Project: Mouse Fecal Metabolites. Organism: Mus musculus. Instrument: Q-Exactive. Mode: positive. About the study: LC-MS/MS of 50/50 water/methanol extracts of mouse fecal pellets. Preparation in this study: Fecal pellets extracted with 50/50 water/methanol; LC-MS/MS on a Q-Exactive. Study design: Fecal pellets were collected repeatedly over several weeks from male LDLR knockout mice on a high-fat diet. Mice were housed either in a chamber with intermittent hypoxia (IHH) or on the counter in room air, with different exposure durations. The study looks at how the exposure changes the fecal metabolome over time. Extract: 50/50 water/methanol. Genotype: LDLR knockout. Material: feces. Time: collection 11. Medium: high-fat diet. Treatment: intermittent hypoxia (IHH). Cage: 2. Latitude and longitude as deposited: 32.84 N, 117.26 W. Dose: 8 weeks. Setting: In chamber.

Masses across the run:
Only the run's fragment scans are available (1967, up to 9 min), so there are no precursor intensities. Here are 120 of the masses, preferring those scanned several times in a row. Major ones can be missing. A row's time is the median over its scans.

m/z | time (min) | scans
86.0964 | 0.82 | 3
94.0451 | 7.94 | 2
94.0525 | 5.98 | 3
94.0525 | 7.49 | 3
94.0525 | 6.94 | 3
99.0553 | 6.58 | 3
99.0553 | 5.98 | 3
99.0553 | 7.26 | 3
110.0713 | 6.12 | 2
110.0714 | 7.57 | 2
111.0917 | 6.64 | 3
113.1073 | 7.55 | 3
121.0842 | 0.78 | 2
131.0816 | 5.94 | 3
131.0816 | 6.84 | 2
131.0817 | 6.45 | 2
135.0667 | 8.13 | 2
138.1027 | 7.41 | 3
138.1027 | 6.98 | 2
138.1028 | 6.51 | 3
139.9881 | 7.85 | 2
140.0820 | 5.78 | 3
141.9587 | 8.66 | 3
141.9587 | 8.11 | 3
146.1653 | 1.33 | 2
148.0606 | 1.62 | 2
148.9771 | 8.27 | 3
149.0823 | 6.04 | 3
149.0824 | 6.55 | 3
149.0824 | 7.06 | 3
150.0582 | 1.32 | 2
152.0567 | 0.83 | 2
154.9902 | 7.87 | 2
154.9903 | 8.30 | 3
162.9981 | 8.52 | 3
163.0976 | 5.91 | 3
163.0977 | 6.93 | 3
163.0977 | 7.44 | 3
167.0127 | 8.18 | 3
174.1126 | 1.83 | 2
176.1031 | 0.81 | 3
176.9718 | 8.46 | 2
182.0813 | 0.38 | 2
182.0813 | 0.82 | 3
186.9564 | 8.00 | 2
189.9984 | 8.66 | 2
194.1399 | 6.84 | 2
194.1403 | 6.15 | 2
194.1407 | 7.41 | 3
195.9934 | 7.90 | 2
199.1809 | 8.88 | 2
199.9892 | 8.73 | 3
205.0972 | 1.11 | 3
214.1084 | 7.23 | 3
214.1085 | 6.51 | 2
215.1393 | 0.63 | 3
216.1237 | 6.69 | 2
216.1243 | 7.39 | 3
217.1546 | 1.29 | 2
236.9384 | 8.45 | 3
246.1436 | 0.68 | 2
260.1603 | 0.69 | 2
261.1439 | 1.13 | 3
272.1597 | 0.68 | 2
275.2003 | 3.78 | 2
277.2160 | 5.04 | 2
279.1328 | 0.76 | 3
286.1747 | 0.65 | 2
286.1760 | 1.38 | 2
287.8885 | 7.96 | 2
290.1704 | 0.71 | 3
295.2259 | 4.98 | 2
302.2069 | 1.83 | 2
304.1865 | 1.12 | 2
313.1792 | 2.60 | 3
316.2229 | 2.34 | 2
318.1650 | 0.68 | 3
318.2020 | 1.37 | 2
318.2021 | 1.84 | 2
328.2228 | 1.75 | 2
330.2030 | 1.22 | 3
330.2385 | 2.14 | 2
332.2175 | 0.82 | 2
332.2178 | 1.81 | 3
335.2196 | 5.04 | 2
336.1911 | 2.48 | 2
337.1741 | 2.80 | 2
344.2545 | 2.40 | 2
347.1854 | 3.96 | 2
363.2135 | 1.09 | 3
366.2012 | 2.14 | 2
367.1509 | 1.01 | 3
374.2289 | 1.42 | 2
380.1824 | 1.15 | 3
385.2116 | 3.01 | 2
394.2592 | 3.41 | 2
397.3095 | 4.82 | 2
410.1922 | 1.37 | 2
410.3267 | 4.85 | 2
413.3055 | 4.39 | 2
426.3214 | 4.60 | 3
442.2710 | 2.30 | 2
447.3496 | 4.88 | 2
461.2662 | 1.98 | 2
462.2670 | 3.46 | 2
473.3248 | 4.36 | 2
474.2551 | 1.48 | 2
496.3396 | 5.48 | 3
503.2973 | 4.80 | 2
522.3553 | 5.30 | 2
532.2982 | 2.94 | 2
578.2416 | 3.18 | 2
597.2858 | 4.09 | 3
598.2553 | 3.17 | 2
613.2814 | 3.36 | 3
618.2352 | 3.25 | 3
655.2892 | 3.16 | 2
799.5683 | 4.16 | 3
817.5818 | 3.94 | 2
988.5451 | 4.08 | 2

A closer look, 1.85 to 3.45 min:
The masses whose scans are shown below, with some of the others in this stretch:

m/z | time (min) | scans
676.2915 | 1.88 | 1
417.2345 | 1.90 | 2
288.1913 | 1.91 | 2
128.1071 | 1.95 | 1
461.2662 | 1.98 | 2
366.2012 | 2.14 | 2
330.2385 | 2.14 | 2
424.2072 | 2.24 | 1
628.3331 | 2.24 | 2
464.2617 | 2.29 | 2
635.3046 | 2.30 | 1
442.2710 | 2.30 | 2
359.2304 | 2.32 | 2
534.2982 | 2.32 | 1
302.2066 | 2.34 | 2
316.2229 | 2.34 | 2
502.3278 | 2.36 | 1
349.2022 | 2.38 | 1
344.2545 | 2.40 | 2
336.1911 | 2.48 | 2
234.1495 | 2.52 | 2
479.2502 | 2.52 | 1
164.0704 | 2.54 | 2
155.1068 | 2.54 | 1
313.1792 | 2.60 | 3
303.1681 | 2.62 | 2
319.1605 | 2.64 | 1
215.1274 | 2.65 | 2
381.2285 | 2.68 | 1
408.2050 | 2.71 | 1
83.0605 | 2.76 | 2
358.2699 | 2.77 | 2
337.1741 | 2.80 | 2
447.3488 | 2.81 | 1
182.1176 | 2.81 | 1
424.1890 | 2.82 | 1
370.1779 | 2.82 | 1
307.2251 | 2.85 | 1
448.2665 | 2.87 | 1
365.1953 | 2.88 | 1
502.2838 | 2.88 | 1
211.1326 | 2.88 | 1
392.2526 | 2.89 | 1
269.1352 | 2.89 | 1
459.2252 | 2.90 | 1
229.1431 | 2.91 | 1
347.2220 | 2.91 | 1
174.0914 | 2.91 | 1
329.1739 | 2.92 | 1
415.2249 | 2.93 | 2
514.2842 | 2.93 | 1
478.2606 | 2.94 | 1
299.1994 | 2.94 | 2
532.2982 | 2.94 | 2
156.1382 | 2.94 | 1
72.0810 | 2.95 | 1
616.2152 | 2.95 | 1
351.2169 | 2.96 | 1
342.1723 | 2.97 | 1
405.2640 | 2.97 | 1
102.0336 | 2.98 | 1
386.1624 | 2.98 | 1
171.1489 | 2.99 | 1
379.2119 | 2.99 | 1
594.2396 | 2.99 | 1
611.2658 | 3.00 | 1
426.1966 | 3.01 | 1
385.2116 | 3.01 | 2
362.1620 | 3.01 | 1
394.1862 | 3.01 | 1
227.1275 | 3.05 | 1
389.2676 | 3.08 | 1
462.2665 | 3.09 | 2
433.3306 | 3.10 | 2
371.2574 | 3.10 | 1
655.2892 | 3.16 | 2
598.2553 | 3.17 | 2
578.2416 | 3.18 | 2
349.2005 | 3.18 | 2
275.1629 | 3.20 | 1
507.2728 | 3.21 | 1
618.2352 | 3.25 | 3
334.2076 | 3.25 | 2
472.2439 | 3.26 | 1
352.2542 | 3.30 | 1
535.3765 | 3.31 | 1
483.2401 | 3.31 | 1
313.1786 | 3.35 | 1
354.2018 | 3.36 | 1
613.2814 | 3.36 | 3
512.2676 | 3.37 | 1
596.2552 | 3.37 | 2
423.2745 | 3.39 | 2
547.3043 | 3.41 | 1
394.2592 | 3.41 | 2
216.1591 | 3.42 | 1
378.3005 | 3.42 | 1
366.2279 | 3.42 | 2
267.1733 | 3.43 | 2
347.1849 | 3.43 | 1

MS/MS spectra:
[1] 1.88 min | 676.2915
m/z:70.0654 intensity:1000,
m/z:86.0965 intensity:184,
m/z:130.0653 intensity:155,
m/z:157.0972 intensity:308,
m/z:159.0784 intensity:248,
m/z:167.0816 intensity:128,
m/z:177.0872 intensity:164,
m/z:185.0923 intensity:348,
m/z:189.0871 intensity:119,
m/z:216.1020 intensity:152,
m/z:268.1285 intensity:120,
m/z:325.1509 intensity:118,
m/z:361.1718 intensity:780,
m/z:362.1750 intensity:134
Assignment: C30H42N7O11+; most likely C30H41N7O11 as [M+H]+. No structure assigned. Confidence 0.92. Likely class: Polypeptides.
Assigned peaks:
70.0654 = C4H8N+
86.0965 = C5H12N+
130.0653 = C9H8N+
157.0972 = C7H13N2O2+
159.0784 = C9H9N3+•
167.0816 = C8H11N2O2+
177.0872 = C6H13N2O4+
185.0923 = C8H13N2O3+
189.0871 = C7H13N2O4+
216.1020 = C13H14NO2+
268.1285 = C12H18N3O4+

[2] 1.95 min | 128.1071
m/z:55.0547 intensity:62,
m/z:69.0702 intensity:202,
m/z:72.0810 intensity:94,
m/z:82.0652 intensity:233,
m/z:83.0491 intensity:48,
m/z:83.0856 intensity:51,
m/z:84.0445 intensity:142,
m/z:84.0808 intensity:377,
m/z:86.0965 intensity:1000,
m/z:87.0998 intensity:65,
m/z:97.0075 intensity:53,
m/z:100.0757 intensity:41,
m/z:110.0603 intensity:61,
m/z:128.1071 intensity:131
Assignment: Composition C7H14NO+; not identified further. Confidence 1.00.
Candidates, with the chance of each:
24% 3-Amino-5-methylhexanoic acid, CC(C)CC(N)CC(=O)O as [M+H-H2O]+
5% 4-butylazetidin-2-one, CCCCC1CC(=O)N1 as [M+H]+
4% 3-Amino-4-methylhexanoic acid, CCC(C)C(N)CC(=O)O as [M+H-H2O]+
3% 4-(2-methylpropyl)azetidin-2-one, CC(C)CC1CC(=O)N1 as [M+H]+
64% something else
Assigned peaks:
55.0547 = C4H7+ (loss of C3H7NO)
69.0702 = C5H9+ (loss of C2H5NO)
72.0810 = C4H10N+ (loss of C3H4O)
82.0652 = C5H8N+ (loss of C2H6O)
83.0491 = C5H7O+ (loss of C2H7N)
83.0856 = C6H11+ (loss of CH3NO)
84.0445 = C4H6NO+ (loss of C3H8)
84.0808 = C5H10N+ (loss of C2H4O)
86.0965 = C5H12N+ (loss of C2H2O)
100.0757 = C5H10NO+ (loss of C2H4)
128.1071 = precursor

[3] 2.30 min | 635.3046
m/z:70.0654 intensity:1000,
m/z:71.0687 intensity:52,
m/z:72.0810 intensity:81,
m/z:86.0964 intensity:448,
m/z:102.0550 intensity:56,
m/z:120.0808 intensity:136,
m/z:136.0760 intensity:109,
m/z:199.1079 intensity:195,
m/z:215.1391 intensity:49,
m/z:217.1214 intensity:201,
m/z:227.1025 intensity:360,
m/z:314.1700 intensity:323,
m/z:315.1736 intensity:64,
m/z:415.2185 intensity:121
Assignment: C29H43N6O10+; most likely C29H42N6O10 as [M+H]+. No structure assigned. Confidence 0.97. Likely class: Polypeptides.
Assigned peaks:
70.0654 = C4H8N+
72.0810 = C4H10N+
86.0964 = C5H12N+
102.0550 = C4H8NO2+
120.0808 = C8H10N+
136.0760 = C8H10NO+
199.1079 = C9H15N2O3+
215.1391 = C10H19N2O3+
217.1214 = C14H17O2+
227.1025 = C10H15N2O4+
314.1700 = C14H24N3O5+
415.2185 = C18H31N4O7+

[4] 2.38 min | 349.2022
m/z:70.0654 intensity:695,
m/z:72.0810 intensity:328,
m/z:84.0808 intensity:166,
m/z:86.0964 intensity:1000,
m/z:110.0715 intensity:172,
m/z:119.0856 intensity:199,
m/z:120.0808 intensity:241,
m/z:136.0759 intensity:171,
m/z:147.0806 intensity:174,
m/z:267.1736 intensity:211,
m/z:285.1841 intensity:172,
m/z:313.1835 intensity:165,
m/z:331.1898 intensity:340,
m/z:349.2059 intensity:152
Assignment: Formula only (level 4): C21H24N4O, [M+H]+.
Assigned peaks:
70.0654 = C4H8N+
72.0810 = C4H10N+
84.0808 = C5H10N+
86.0964 = C5H12N+
110.0715 = C5H8N3+
119.0856 = C9H11+
120.0808 = C8H10N+
136.0759 = C8H10NO+
147.0806 = C10H11O+
267.1736 = C19H23O+ (loss of C2H2N4)
285.1841 = C17H23N3O+•
331.1898 = C21H23N4+ (loss of H2O)
349.2059 = precursor

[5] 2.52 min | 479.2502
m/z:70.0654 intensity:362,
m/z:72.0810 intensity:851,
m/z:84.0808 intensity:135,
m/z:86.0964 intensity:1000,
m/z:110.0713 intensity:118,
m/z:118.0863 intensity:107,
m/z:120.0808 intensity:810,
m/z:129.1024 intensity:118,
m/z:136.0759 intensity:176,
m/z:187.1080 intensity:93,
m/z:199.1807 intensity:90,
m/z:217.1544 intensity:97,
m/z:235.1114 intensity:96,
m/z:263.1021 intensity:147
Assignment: C23H35N4O7+; most likely C23H34N4O7 as [M+H]+. No structure assigned. Confidence 0.94. Likely class: Polypeptides.
Candidates for C23H34N4O7 [M+H]+, with the chance of each:
13% CC(C)C(NC(=O)C(NC(=O)C(CC(=O)O)NC(=O)C(N)Cc1ccccc1)C(C)C)C(=O)O (in silico)
87% something else
Assigned peaks:
70.0654 = C4H8N+
72.0810 = C4H10N+
84.0808 = C5H10N+
86.0964 = C5H12N+
110.0713 = C5H8N3+
118.0863 = C5H12NO2+
120.0808 = C8H10N+
129.1024 = C6H13N2O+
136.0759 = C8H10NO+
187.1080 = C8H15N2O3+
199.1807 = C11H23N2O+
217.1544 = C10H21N2O3+
235.1114 = C17H15O+
263.1021 = C13H15N2O4+

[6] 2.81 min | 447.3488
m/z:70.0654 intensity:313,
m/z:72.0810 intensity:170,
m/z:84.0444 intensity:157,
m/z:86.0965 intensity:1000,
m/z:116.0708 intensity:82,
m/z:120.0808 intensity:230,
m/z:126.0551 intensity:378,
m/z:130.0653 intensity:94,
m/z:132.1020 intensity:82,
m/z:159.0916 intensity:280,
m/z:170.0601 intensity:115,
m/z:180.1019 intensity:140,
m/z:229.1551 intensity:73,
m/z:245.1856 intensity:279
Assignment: Small ions: 159.0916 C10H11N2+, 130.0653 C9H8N+, 120.0808 C8H10N+, 116.0708 C5H10NO2+, 86.0965 C5H12N+, 84.0444 C4H6NO+, 72.0810 C4H10N+, 70.0654 C4H8N+.

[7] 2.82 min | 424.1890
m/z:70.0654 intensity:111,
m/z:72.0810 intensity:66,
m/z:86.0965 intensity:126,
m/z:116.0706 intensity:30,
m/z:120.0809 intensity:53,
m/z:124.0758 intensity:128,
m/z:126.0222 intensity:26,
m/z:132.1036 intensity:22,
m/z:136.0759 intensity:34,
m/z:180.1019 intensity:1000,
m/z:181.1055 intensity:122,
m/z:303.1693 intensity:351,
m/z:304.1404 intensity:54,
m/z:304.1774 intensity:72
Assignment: Small ions: 120.0809 C8H10N+, 86.0965 C5H12N+, 72.0810 C4H10N+, 70.0654 C4H8N+. Tentative formulas, best first: C20H30N3O5S+, score 0.08.

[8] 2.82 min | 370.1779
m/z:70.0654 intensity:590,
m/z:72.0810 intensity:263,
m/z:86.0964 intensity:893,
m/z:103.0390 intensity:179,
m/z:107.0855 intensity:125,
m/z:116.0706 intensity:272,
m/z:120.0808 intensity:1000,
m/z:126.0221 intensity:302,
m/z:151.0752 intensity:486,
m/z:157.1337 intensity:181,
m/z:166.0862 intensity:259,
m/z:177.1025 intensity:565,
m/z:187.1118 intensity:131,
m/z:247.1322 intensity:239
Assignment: Tentatively Gly-Phe-Phe, NCC(=O)NC(Cc1ccccc1)C(=O)NC(Cc1ccccc1)C(=O)O or a related isomer (C20H23N3O4, [M+H]+). Confidence 0.61. Likely class: Carboxylic acids and derivatives.
Assigned peaks:
70.0654 = C4H8N+
72.0810 = C4H10N+
86.0964 = C5H12N+
103.0390 = C4H7O3+
107.0855 = C8H11+
116.0706 = C5H10NO2+
120.0808 = C8H10N+
151.0752 = C9H11O2+
157.1337 = C8H17N2O+
166.0862 = C9H12NO2+
177.1025 = C10H13N2O+
187.1118 = C13H15O+
247.1322 = C15H19O3+

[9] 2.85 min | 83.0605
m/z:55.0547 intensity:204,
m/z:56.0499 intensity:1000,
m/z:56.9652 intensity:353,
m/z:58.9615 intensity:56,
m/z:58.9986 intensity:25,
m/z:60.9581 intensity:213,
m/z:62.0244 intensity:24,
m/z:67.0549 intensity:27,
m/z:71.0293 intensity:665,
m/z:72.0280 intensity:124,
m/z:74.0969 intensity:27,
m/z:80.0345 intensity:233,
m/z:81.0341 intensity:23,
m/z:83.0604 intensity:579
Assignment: Composition C4H7N2+; not identified further. A better scan would help confirm this.

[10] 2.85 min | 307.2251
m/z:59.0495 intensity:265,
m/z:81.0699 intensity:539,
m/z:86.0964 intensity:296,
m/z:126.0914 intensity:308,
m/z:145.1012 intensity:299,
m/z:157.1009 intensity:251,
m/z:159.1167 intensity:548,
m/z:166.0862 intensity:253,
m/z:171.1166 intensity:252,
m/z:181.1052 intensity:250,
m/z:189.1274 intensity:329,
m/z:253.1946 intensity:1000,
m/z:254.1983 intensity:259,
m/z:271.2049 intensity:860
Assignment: Precursor loses 2 H2O to 271.2049, 3 H2O to 253.1946. Small ions: 159.1167 C12H15+, 145.1012 C11H13+, 86.0964 C5H12N+, 81.0699 C6H9+, 59.0495 C3H7O+.

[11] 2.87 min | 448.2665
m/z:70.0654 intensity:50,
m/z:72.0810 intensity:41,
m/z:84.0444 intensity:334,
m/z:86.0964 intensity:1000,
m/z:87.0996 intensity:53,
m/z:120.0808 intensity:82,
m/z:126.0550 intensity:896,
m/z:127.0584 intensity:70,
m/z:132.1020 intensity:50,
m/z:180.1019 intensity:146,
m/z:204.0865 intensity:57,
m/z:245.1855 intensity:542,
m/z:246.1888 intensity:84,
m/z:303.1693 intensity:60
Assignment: Precursor loses C8H13NO5 to 245.1855. Small ions: 120.0808 C8H10N+, 86.0964 C5H12N+, 84.0444 C4H6NO+.

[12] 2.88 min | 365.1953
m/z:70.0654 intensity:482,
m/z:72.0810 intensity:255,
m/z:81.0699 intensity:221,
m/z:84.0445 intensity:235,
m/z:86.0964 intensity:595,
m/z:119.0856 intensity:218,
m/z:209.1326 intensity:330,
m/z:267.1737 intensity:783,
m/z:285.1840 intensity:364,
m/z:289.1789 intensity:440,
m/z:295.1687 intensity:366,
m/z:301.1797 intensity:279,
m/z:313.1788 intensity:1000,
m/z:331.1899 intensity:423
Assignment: Precursor loses CH2O2 + H2O to 301.1797. Small ions: 119.0856 C9H11+, 86.0964 C5H12N+, 84.0445 C4H6NO+, 81.0699 C6H9+, 72.0810 C4H10N+, 70.0654 C4H8N+.

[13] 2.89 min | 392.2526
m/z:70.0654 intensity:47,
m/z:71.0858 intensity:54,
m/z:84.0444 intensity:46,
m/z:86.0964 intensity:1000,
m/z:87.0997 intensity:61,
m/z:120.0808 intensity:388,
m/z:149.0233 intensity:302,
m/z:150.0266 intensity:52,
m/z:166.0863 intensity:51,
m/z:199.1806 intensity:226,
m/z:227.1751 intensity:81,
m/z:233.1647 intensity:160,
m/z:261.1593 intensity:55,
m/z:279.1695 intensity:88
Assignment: C21H34N3O4+; most likely C21H33N3O4 as [M+H]+. No structure assigned. Confidence 0.97.
Candidates for C21H33N3O4 [M+H]+, with the chance of each:
9% Ile-Phe-Ile, CCC(C)C(N)C(=O)NC(Cc1ccccc1)C(=O)NC(C(=O)O)C(C)CC
7% Leu-Phe-Ile, CCC(C)C(NC(=O)C(Cc1ccccc1)NC(=O)C(N)CC(C)C)C(=O)O
5% Leu-Phe-Leu, CC(C)CC(N)C(=O)NC(Cc1ccccc1)C(=O)NC(CC(C)C)C(=O)O
3% Ile-Phe-Leu, CCC(C)C(N)C(=O)NC(Cc1ccccc1)C(=O)NC(CC(C)C)C(=O)O
76% something else
Assigned peaks:
70.0654 = C4H8N+
71.0858 = C5H11+
84.0444 = C4H6NO+
86.0964 = C5H12N+
120.0808 = C8H10N+
149.0233 = C8H5O3+
166.0863 = C9H12NO2+
199.1806 = C11H23N2O+
227.1751 = C12H23N2O2+
233.1647 = C14H21N2O+
261.1593 = C15H21N2O2+
279.1695 = C15H23N2O3+

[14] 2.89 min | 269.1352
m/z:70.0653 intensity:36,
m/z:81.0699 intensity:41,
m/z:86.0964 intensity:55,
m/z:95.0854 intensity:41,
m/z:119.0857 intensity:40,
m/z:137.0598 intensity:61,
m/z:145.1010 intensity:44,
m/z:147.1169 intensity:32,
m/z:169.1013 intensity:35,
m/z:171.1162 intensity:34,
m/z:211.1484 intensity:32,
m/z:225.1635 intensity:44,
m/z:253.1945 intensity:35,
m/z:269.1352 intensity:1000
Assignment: Small ions: 171.1162 C13H15+, 169.1013 C13H13+, 145.1010 C11H13+, 119.0857 C9H11+, 95.0854 C7H11+, 81.0699 C6H9+, 70.0653 C4H8N+.

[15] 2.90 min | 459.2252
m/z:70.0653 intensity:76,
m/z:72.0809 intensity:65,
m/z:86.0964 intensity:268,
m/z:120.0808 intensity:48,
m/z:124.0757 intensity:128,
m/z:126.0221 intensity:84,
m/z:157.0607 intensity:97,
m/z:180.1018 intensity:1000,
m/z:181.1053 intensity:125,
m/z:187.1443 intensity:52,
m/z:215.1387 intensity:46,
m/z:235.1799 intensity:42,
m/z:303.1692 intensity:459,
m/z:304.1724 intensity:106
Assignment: Small ions: 157.0607 C6H9N2O3+, 86.0964 C5H12N+, 72.0809 C4H10N+, 70.0653 C4H8N+.

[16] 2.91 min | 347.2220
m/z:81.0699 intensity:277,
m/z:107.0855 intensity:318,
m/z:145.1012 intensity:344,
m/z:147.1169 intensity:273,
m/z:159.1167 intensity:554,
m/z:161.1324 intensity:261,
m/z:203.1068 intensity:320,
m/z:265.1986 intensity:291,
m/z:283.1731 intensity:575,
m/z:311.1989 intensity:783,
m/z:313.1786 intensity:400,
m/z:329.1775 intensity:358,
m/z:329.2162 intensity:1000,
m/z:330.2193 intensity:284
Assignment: C21H31O4+; most likely C21H30O4 as [M+H]+. No structure assigned. Confidence 0.82.
Assigned peaks:
81.0699 = C6H9+
107.0855 = C8H11+
145.1012 = C11H13+
147.1169 = C11H15+
159.1167 = C12H15+
161.1324 = C12H17+
203.1068 = C13H15O2+
311.1989 = C21H27O2+ (loss of 2 H2O)
313.1786 = C20H25O3+

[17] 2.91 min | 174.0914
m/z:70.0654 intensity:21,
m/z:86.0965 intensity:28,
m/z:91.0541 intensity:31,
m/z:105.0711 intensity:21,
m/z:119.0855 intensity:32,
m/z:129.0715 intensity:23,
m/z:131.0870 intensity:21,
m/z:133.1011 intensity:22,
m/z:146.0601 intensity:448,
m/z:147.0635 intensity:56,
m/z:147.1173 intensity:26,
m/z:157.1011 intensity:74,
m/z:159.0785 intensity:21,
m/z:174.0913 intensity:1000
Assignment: C11H12NO+; most likely C11H11NO as [M+H]+. No structure assigned. Confidence 0.86.
Assigned peaks:
70.0654 = C4H8N+
91.0541 = C7H7+ (loss of C4H5NO)
119.0855 = C9H11+ (loss of C2HNO)
146.0601 = C9H8NO+ (loss of C2H4)
174.0913 = precursor

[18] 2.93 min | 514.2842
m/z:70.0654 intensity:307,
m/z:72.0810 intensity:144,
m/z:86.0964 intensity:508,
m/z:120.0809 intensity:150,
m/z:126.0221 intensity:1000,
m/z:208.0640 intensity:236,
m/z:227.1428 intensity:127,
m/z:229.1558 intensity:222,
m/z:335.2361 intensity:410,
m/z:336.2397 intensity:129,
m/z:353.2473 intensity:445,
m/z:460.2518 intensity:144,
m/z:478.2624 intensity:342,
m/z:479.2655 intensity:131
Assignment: C26H44NO7S+; most likely C26H43NO7S as [M+H]+. No structure assigned. Confidence 0.77. Likely class: Steroids and steroid derivatives.
Candidates for C26H43NO7S [M+H]+, with the chance of each:
11% 7-oxo-taurodeoxycholate, CC(CCC(=O)NCCS(=O)(=O)O)C1CCC2C3C(=O)CC4CC(O)CCC4(C)C3CC(O)C12C
6% CC(CCC(=O)NCCS(=O)(=O)O)C1CCC2C3C(=O)C(O)C4CC(O)CCC4(C)C3CCC12C (in silico)
83% something else
Assigned peaks:
70.0654 = C4H8N+
72.0810 = C4H10N+
86.0964 = C5H12N+
120.0809 = C8H10N+
126.0221 = C2H8NO3S+
208.0640 = C7H14NO4S+
227.1428 = C16H19O+
335.2361 = C24H31O+
353.2473 = C24H33O2+
460.2518 = C26H38NO4S+ (loss of 3 H2O)
478.2624 = C26H40NO5S+ (loss of 2 H2O)

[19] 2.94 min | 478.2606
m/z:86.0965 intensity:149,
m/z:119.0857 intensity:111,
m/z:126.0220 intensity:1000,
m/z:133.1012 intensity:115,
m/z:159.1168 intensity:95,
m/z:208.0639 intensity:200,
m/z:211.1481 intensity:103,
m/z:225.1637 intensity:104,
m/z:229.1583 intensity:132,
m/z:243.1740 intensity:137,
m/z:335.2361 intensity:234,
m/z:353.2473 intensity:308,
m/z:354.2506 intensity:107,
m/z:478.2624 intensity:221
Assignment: Comes out with scan 18, and together they fit one molecule, C26H43NO7S, as [M+H]+ there and [M+H-2H2O]+ here. [M+H-2H2O]+ of C26H43NO7S; probably CC(CCC(=O)NCCS(=O)(=O)O)C1CCC2C3C(O)CC4CC(=O)CCC4(C)C3CC(O)C12C or a near isomer. Confidence 0.81. Likely class: Steroids and steroid derivatives.
Assigned peaks:
86.0965 = C5H12N+
119.0857 = C9H11+
126.0220 = C2H8NO3S+
133.1012 = C10H13+
159.1168 = C12H15+
208.0639 = C7H14NO4S+
211.1481 = C16H19+
225.1637 = C17H21+
229.1583 = C16H21O+
243.1740 = C17H23O+
335.2361 = C24H31O+
353.2473 = C24H33O2+
478.2624 = precursor

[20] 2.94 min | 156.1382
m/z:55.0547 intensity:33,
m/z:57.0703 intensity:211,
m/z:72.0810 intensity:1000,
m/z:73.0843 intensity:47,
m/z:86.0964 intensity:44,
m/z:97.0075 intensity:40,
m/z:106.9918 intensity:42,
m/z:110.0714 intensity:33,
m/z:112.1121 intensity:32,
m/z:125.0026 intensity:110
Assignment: C9H18NO+; most likely C9H17NO as [M+H]+. No structure assigned. Confidence 0.79.
Assigned peaks:
57.0703 = C4H9+ (loss of C5H9NO)
72.0810 = C4H10N+ (loss of C5H8O)
86.0964 = C5H12N+ (loss of C4H6O)

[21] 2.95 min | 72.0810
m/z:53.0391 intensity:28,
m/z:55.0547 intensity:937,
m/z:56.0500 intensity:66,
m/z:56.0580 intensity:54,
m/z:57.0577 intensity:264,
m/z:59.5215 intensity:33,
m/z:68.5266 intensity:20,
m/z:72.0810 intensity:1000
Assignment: Best ion formula, uncertain: C4H10N+. Confidence 0.87.
Assigned peaks:
55.0547 = C4H7+ (loss of NH3)
56.0500 = C3H6N+ (loss of CH4)
72.0810 = precursor

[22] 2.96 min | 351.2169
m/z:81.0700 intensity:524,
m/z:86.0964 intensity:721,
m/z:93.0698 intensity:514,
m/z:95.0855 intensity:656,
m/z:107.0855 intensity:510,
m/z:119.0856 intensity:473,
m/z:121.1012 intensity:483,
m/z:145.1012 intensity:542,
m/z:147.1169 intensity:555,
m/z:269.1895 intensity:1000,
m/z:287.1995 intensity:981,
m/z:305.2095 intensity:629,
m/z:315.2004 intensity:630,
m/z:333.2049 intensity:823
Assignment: Small ions: 147.1169 C11H15+, 145.1012 C11H13+, 121.1012 C9H13+, 119.0856 C9H11+, 107.0855 C8H11+, 95.0855 C7H11+, 93.0698 C7H9+, 86.0964 C5H12N+, 81.0700 C6H9+.

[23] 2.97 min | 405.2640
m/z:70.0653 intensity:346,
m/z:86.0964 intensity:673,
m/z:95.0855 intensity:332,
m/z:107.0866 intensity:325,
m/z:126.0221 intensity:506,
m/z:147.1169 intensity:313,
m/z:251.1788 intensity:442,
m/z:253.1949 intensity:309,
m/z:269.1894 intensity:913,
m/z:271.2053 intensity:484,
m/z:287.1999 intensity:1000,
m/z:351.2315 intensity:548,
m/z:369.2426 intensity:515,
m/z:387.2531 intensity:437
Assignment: Precursor loses H2O to 387.2531, 2 H2O to 369.2426, 3 H2O to 351.2315. Small ions: 147.1169 C11H15+, 95.0855 C7H11+, 86.0964 C5H12N+, 70.0653 C4H8N+.

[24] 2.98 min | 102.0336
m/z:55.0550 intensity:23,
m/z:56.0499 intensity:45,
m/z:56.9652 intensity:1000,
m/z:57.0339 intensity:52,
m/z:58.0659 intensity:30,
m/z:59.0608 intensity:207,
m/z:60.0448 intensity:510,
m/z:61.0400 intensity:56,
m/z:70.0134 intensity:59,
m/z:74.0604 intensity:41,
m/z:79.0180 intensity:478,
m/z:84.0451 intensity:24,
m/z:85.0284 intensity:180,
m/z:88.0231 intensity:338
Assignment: Unknown.

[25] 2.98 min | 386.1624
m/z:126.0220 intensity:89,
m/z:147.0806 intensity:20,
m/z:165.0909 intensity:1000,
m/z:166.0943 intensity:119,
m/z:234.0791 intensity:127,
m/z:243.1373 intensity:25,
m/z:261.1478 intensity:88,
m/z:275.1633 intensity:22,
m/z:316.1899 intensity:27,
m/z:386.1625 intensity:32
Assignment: [M+H]+ of C18H27NO6S; best candidate, uncertain: alpha-CEHC taurine, Cc1c(C)c2c(c(C)c1O)CCC(C)(CCC(=O)NCCS(=O)(=O)O)O2. Confidence 0.68. Likely class: Benzopyrans.
Candidates for C18H27NO6S [M+H]+, with the chance of each:
68% alpha-CEHC taurine, Cc1c(C)c2c(c(C)c1O)CCC(C)(CCC(=O)NCCS(=O)(=O)O)O2
32% something else
Assigned peaks:
126.0220 = C2H8NO3S+
165.0909 = C10H13O2+
234.0791 = C9H16NO4S+
261.1478 = C16H21O3+
386.1625 = precursor

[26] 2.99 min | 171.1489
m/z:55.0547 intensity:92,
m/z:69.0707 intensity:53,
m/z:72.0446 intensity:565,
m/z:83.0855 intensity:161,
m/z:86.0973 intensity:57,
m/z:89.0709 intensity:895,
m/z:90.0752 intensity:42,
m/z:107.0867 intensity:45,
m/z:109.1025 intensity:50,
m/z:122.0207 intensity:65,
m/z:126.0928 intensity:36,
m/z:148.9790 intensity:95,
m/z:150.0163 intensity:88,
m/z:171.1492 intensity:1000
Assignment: [M+H]+ of C9H18N2O; best candidate, uncertain: 3-Cyclohexyl-1,1-dimethylurea, CN(C)C(=O)NC1CCCCC1. Confidence 0.62.
Candidates for C9H18N2O [M+H]+, with the chance of each:
62% 3-Cyclohexyl-1,1-dimethylurea, CN(C)C(=O)NC1CCCCC1
38% something else
Assigned peaks:
55.0547 = C4H7+
69.0707 = C5H9+
72.0446 = C3H6NO+ (loss of C6H13N)
83.0855 = C6H11+ (loss of C3H8N2O)
86.0973 = C5H12N+ (loss of C4H7NO)
89.0709 = C3H9N2O+ (loss of C6H10)
171.1492 = precursor

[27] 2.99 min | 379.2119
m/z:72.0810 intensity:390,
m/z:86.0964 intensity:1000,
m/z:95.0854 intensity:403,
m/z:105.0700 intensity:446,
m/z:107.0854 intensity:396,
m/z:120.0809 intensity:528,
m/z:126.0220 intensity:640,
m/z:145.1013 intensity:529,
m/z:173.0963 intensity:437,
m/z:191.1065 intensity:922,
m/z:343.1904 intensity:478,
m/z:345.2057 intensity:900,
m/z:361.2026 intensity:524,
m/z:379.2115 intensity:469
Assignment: Precursor loses H2O to 361.2026, 2 H2O to 343.1904. Small ions: 145.1013 C11H13+, 120.0809 C8H10N+, 107.0854 C8H11+, 105.0700 C8H9+, 95.0854 C7H11+, 86.0964 C5H12N+, 72.0810 C4H10N+. Tentative formulas, best first: C22H27N4O2+, score 0.28.

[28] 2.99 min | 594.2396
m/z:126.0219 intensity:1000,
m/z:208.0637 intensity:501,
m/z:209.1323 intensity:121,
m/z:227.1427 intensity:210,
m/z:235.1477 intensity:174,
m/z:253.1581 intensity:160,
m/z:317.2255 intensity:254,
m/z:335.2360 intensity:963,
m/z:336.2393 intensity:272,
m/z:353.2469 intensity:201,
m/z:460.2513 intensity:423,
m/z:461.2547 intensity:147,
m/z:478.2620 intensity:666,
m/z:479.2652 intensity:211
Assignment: C26H44NO10S2+; most likely C26H43NO10S2 as [M+H]+. No structure assigned. Confidence 0.75. Likely class: Steroids and steroid derivatives.
Assigned peaks:
126.0219 = C2H8NO3S+
208.0637 = C7H14NO4S+
209.1323 = C16H17+
227.1427 = C16H19O+
235.1477 = C18H19+
253.1581 = C18H21O+
317.2255 = C24H29+
335.2360 = C24H31O+
353.2469 = C24H33O2+
460.2513 = C22H38NO9+
478.2620 = C22H40NO10+

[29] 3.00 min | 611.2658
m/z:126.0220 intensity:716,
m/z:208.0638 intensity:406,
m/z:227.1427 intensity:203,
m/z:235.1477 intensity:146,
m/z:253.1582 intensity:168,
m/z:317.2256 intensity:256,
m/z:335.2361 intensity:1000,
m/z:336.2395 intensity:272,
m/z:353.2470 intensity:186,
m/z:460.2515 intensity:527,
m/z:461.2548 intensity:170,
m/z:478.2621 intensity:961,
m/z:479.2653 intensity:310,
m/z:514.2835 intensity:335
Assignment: Appears at about the same time as scan 28, and together they fit one molecule, C26H43NO10S2, as [M+H]+ there and [M+NH4]+ here. That would make the ion C26H47N2O10S2+.
Assigned peaks:
126.0220 = C2H8NO3S+
208.0638 = C7H14NO4S+
227.1427 = C16H19O+
460.2515 = C22H38NO9+
478.2621 = C22H40NO10+
514.2835 = C26H44NO7S+ (loss of H3NO3S)

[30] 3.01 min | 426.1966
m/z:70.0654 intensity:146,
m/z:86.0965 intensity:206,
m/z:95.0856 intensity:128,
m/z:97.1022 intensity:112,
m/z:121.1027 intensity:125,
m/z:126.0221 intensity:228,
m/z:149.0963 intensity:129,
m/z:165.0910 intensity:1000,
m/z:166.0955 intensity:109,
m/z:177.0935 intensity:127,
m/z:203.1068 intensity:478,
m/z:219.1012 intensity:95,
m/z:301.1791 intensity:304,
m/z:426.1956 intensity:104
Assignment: Best ion formula, uncertain: C21H32NO6S+. Confidence 0.72.
Assigned peaks:
70.0654 = C4H8N+
86.0965 = C5H12N+
95.0856 = C7H11+
97.1022 = C7H13+
126.0221 = C2H8NO3S+
149.0963 = C10H13O+
165.0910 = C10H13O2+
177.0935 = C8H17O2S+
203.1068 = C13H15O2+
219.1012 = C13H15O3+
301.1791 = C19H25O3+
426.1956 = precursor

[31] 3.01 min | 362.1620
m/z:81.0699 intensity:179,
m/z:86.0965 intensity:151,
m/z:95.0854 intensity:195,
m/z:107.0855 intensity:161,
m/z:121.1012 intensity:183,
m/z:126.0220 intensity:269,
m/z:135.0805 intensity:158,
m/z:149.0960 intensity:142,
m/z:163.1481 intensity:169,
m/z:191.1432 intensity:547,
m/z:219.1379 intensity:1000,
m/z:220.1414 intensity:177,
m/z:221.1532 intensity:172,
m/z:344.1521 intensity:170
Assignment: Best ion formula, uncertain: C16H28NO6S+. Confidence 0.55.
Assigned peaks:
81.0699 = C6H9+
86.0965 = C5H12N+
95.0854 = C7H11+
107.0855 = C8H11+
121.1012 = C9H13+
126.0220 = C2H8NO3S+
135.0805 = C9H11O+
149.0960 = C10H13O+
163.1481 = C12H19+
191.1432 = C13H19O+
219.1379 = C14H19O2+
221.1532 = C14H21O2+
344.1521 = C16H26NO5S+ (loss of H2O)

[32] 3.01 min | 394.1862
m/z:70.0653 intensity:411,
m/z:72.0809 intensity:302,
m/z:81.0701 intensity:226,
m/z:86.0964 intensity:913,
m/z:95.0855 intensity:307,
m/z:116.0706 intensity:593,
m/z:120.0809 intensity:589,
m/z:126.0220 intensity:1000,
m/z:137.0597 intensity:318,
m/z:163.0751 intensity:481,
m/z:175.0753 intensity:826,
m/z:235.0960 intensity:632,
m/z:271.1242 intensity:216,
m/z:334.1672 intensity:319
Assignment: Composition C20H28NO7+; not identified further. A better scan would help confirm this. Confidence 0.95.
Assigned peaks:
81.0701 = C6H9+
95.0855 = C7H11+
137.0597 = C8H9O2+
163.0751 = C10H11O2+
175.0753 = C11H11O2+
235.0960 = C13H15O4+

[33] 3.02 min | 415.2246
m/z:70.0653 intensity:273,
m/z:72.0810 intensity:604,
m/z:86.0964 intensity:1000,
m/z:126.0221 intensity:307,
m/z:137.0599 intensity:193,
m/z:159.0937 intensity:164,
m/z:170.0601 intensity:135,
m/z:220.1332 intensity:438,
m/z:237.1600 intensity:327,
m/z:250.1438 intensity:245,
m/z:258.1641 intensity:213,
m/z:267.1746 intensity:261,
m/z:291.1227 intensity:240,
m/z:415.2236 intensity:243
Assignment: Best ion formula, uncertain: C23H31N2O5+. A better scan would help confirm this. Confidence 0.70.
Assigned peaks:
70.0653 = C4H8N+
72.0810 = C4H10N+
86.0964 = C5H12N+
137.0599 = C8H9O2+
170.0601 = C11H8NO+
220.1332 = C13H18NO2+
237.1600 = C13H21N2O2+
250.1438 = C14H20NO3+
267.1746 = C19H23O+
291.1227 = C16H19O5+
415.2236 = precursor

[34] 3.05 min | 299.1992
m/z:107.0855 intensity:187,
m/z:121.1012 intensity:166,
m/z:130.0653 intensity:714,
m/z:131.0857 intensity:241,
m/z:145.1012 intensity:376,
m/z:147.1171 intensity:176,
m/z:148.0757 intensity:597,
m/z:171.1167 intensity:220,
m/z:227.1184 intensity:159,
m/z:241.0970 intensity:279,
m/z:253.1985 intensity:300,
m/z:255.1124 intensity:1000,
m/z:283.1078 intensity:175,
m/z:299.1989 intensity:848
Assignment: Small ions: 171.1167 C13H15+, 147.1171 C11H15+, 145.1012 C11H13+, 131.0857 C10H11+, 121.1012 C9H13+, 107.0855 C8H11+.

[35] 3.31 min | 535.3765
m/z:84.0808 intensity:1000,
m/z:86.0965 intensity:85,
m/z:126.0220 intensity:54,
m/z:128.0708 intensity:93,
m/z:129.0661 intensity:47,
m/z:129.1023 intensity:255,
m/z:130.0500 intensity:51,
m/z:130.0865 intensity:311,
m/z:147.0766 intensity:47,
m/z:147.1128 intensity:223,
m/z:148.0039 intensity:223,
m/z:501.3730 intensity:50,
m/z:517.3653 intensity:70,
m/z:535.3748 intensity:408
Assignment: Level 3: related to the [M+H]+ ion of Lys-bMCA, CC(CCC(=O)NC(CCCCN)C(=O)O)C1CCC2C3C(O)C(O)C4CC(O)CCC4(C)C3CCC12C, with -H2 (-2.0157 Da). So [M+H]+ of C30H50N2O6. Treat the relationship as a lead only.
Assigned peaks:
84.0808 = C5H10N+
128.0708 = C6H10NO2+
129.1023 = C6H13N2O+
130.0865 = C6H12NO2+
147.1128 = C6H15N2O2+
517.3653 = C30H49N2O5+ (loss of H2O)
535.3748 = precursor

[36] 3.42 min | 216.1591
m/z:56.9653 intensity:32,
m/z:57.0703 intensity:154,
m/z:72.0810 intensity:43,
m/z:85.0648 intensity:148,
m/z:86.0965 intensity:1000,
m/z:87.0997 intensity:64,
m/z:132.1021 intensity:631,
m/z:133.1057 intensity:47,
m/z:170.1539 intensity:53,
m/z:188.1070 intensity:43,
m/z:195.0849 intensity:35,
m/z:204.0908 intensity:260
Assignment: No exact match. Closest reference: Leu-C7:0, CCCCCCC(=O)NC(CC(C)C)C(=O)O ([M+H]+ 244.1907), shifted by -28.0313 (-C2H4). That gives C11H21NO3 ([M+H]+). The formula is firmer than the structure.
Assigned peaks:
57.0703 = C4H9+
85.0648 = C5H9O+
86.0965 = C5H12N+
132.1021 = C6H14NO2+ (loss of C5H8O)
170.1539 = C10H20NO+ (loss of CH2O2)

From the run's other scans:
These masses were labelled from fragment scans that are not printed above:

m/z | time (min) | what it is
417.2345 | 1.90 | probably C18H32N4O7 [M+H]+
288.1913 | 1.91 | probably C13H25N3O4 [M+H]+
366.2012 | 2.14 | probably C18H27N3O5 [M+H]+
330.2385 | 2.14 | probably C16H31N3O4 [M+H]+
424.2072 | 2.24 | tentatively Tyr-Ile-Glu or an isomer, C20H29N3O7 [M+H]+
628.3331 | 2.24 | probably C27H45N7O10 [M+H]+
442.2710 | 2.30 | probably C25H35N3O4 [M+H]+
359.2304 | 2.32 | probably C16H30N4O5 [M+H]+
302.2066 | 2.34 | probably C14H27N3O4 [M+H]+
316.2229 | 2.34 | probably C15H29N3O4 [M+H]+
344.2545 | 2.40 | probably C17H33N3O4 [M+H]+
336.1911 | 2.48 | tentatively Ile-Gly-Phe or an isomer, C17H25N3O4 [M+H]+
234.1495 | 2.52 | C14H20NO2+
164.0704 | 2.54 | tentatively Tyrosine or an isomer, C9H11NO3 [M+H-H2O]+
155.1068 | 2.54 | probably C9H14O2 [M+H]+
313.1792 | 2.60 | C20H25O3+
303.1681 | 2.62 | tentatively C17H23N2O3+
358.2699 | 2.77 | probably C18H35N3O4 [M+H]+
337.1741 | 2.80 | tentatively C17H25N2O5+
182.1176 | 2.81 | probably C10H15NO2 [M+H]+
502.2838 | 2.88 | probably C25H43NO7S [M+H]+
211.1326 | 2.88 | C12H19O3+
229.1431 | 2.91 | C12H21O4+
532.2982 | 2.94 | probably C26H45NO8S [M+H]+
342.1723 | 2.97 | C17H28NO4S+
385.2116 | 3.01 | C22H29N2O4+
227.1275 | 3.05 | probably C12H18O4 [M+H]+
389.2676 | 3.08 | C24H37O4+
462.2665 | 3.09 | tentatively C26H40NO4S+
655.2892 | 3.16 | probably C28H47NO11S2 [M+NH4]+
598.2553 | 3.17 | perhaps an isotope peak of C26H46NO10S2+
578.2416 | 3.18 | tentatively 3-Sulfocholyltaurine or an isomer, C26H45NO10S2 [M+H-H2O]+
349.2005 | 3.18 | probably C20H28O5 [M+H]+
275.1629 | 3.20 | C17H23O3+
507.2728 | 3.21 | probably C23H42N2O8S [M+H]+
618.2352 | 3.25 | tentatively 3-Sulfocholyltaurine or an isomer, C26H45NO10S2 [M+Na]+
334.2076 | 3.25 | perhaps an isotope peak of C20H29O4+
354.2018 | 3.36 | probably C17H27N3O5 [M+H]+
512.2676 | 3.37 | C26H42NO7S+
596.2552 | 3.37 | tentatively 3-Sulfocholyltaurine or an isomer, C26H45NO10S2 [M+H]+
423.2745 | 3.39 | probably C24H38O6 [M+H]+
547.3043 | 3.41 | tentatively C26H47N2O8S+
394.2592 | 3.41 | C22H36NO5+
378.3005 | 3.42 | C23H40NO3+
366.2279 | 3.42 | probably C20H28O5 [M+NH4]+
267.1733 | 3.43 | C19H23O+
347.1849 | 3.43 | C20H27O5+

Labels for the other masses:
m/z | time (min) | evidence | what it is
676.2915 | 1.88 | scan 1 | probably C30H41N7O11 [M+H]+
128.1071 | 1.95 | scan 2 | C7H14NO+
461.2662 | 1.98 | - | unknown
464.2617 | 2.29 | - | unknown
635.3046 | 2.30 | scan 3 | probably C29H42N6O10 [M+H]+
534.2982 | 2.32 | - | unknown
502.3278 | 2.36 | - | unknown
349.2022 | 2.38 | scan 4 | probably C21H24N4O [M+H]+
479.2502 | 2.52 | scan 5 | probably C23H34N4O7 [M+H]+
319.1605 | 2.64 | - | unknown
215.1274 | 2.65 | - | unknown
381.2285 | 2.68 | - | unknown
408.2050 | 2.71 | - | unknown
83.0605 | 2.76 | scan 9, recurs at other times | probably C4H7N2+ (perhaps background, or a peak's tail)
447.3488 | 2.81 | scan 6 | unknown
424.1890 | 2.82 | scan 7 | unknown
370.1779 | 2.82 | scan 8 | tentatively Gly-Phe-Phe or an isomer, C20H23N3O4 [M+H]+
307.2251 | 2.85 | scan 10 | unknown
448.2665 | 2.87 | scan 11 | unknown
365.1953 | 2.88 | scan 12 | unknown
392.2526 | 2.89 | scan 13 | probably C21H33N3O4 [M+H]+
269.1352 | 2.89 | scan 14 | unknown
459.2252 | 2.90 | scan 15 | unknown
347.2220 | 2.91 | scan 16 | probably C21H30O4 [M+H]+
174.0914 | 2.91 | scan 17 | probably C11H11NO [M+H]+
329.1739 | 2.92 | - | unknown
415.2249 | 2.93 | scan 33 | tentatively C23H31N2O5+
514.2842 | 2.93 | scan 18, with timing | probably [M+H]+ of the molecule that gives 478.2606 (C26H43NO7S)
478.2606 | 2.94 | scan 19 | likely CC(CCC(=O)NCCS(=O)(=O)O)C1CCC2C3C(O)CC4CC(=O)CCC4(C)C3CC(O)C12C or an isomer, C26H43NO7S [M+H-2H2O]+
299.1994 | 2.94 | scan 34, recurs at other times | unknown (perhaps background, or a peak's tail)
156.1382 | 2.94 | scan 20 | probably C9H17NO [M+H]+
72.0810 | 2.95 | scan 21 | tentatively C4H10N+
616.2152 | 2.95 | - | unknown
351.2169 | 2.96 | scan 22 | unknown
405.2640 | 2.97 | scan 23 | unknown
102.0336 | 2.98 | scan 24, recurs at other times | unknown (perhaps background, or a peak's tail)
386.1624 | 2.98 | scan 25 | tentatively alpha-CEHC taurine, C18H27NO6S [M+H]+
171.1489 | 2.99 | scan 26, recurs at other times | tentatively 3-Cyclohexyl-1,1-dimethylurea, C9H18N2O [M+H]+ (perhaps background, or a peak's tail)
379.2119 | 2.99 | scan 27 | unknown
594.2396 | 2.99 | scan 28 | probably C26H43NO10S2 [M+H]+
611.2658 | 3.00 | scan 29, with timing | probably [M+NH4]+ of the molecule that gives 594.2396 (C26H43NO10S2)
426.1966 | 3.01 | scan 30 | tentatively C21H32NO6S+
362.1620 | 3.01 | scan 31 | tentatively C16H28NO6S+
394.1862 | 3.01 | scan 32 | probably C20H28NO7+
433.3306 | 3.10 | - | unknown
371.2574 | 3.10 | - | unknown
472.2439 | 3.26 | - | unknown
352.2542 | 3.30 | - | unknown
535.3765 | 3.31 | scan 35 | probably C30H50N2O6 [M+H]+
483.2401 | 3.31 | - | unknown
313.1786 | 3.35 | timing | probably [M+H-2H2O]+ of the molecule that gives 366.2279 (C20H28O5)
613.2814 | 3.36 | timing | probably [M+NH4]+ of the molecule that gives 596.2552 (tentatively 3-Sulfocholyltaurine or an isomer)
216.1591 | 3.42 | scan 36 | probably C11H21NO3 [M+H]+

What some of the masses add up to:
- At 2.94 min, 2 masses probably come from one molecule, likely CC(CCC(=O)NCCS(=O)(=O)O)C1CCC2C3C(O)CC4CC(=O)CCC4(C)C3CC(O)C12C or an isomer (C26H43NO7S): 478.2606 [M+H-2H2O]+ and 514.2842 [M+H]+.
- At 2.99 min, 2 masses probably come from one molecule, C26H43NO10S2: 594.2396 [M+H]+ and 611.2658 [M+NH4]+.
- At 3.37 min, 2 masses probably come from one molecule, tentatively 3-Sulfocholyltaurine or an isomer (C26H45NO10S2): 596.2552 [M+H]+ and 613.2814 [M+NH4]+.
- At 3.42 min, 2 masses probably come from one molecule, C20H28O5: 366.2279 [M+NH4]+ and 313.1786 [M+H-2H2O]+.